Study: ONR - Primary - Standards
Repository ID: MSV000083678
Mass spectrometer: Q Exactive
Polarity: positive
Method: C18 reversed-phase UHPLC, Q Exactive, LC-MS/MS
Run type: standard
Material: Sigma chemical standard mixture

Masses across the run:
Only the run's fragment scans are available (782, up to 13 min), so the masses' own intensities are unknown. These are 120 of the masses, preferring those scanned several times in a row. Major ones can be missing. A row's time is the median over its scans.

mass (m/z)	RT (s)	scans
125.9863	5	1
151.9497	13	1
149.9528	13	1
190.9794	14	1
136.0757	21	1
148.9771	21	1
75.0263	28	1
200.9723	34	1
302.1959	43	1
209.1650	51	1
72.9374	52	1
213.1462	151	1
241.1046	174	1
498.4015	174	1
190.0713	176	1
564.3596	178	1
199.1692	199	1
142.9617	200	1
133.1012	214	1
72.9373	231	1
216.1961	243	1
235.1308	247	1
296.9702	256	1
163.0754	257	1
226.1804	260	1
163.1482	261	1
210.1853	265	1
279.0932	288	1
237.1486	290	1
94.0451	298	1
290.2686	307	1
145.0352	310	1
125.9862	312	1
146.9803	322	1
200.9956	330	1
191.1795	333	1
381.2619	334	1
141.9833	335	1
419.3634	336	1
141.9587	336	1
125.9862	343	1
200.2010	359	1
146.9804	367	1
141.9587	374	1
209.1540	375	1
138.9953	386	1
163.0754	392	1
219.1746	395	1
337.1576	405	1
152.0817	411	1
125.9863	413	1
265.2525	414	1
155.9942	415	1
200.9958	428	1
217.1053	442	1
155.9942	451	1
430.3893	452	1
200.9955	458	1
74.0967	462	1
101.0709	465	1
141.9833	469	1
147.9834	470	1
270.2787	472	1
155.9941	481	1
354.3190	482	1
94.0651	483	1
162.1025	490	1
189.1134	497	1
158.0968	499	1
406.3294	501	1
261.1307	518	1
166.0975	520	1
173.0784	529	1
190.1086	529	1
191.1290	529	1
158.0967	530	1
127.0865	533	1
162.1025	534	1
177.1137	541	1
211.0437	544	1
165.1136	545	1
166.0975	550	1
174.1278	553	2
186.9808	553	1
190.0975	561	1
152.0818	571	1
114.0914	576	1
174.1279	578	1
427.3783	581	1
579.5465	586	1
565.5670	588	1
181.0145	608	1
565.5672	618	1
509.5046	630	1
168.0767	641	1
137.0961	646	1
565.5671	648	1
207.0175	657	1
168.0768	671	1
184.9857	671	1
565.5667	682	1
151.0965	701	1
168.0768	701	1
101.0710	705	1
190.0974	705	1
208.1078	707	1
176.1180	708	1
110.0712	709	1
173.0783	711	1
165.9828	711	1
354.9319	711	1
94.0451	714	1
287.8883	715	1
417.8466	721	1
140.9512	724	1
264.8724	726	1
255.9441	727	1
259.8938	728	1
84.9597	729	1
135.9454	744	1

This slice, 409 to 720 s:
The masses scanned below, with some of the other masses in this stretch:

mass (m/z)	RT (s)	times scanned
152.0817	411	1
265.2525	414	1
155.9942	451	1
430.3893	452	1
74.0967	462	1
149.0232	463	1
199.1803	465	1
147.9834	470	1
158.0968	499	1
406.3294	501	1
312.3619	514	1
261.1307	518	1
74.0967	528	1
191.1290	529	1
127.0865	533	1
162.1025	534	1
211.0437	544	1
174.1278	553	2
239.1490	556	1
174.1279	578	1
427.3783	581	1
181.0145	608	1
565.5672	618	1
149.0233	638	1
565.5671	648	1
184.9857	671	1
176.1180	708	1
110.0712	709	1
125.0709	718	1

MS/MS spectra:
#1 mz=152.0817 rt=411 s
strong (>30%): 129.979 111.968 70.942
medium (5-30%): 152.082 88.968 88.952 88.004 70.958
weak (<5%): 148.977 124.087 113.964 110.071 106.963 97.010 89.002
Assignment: Best ion formula, uncertain: C7H10N3O+. This spectrum alone may not be enough to confirm it. Some main peaks are unassigned, so the spectrum may be mixed.

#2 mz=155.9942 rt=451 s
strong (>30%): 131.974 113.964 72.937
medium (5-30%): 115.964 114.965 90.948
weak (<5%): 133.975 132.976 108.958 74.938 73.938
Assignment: Reads as inorganic or metal-containing ion.

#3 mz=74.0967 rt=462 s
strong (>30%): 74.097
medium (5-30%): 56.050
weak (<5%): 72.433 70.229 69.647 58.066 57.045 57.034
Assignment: Best ion formula, uncertain: C4H12N+. May be an in-source fragment.

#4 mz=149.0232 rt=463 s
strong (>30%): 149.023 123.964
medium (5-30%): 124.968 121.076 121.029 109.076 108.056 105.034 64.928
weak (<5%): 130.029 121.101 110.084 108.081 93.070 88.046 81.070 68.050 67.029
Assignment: Precursor loses CO to 121.029, CO2 to 105.034. Best ion formula, uncertain: C8H5O3+.

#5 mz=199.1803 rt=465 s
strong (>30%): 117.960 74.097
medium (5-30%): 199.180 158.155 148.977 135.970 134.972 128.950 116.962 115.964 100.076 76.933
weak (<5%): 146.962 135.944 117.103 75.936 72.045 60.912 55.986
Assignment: C11H23N2O+; most likely C11H22N2O as [M+H]+. No structure assigned.

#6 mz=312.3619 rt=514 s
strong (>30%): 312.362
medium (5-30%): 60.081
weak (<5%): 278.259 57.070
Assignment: Assigned product ions: 60.081 C3H10N+, 57.070 C4H9+. Best ion formula, uncertain: C21H46N+.

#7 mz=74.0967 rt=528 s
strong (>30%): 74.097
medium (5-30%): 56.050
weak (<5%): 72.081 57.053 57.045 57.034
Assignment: Best ion formula, uncertain: C4H12N+.

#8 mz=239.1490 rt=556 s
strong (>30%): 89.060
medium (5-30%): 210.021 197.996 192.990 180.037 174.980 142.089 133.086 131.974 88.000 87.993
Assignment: [M+H]+ of C10H22O6, probably pentaethylene glycol, OCCOCCOCCOCCOCCO.
Candidates for C10H22O6 [M+H]+, with the chance of each:
pentaethylene glycol, OCCOCCOCCOCCOCCO 0.76
not listed 0.24

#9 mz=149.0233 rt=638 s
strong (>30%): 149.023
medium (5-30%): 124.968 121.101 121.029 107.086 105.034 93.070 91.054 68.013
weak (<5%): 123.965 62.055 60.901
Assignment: Precursor loses CO to 121.029, CO2 to 105.034. Peaks explained: 121.029 C7H5O2+, 105.034 C7H5O+. The ion is C8H5O3+.

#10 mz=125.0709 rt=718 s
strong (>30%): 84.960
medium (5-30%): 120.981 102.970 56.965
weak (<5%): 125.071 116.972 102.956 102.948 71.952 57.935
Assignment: Best ion formula, uncertain: C6H9N2O+. Another ion of the same compound would help confirm this. Some main peaks are unassigned, so the spectrum may be mixed.

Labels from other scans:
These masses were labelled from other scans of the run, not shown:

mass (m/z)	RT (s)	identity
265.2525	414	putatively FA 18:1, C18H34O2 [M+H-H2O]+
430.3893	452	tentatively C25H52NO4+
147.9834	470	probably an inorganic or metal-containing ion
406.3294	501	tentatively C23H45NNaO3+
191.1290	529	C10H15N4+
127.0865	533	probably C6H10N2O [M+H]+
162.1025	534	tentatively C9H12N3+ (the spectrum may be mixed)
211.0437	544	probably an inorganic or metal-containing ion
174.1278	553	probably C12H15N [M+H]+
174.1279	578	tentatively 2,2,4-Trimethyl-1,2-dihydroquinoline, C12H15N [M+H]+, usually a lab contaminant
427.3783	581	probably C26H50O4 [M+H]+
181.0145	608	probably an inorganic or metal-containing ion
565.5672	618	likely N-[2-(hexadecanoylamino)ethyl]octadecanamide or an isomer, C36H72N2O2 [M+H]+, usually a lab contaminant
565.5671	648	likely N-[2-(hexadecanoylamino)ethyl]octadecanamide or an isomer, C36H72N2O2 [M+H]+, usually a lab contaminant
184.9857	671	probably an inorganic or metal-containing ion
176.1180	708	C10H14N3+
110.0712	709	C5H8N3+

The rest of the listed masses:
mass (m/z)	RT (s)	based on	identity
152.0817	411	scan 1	tentatively C7H10N3O+ (the spectrum may be mixed)
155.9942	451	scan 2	probably an inorganic or metal-containing ion
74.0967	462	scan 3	tentatively C4H12N+
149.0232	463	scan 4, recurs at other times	tentatively C8H5O3+ (perhaps background, or a peak's tail)
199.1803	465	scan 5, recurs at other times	probably C11H22N2O [M+H]+ (perhaps background, or a peak's tail)
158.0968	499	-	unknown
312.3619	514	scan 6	tentatively C21H46N+
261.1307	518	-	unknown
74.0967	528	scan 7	tentatively C4H12N+
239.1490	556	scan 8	likely pentaethylene glycol, C10H22O6 [M+H]+, usually a lab contaminant
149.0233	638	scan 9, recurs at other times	probably C8H5O3+ (perhaps background, or a peak's tail)
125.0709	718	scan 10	tentatively C6H9N2O+ (the spectrum may be mixed)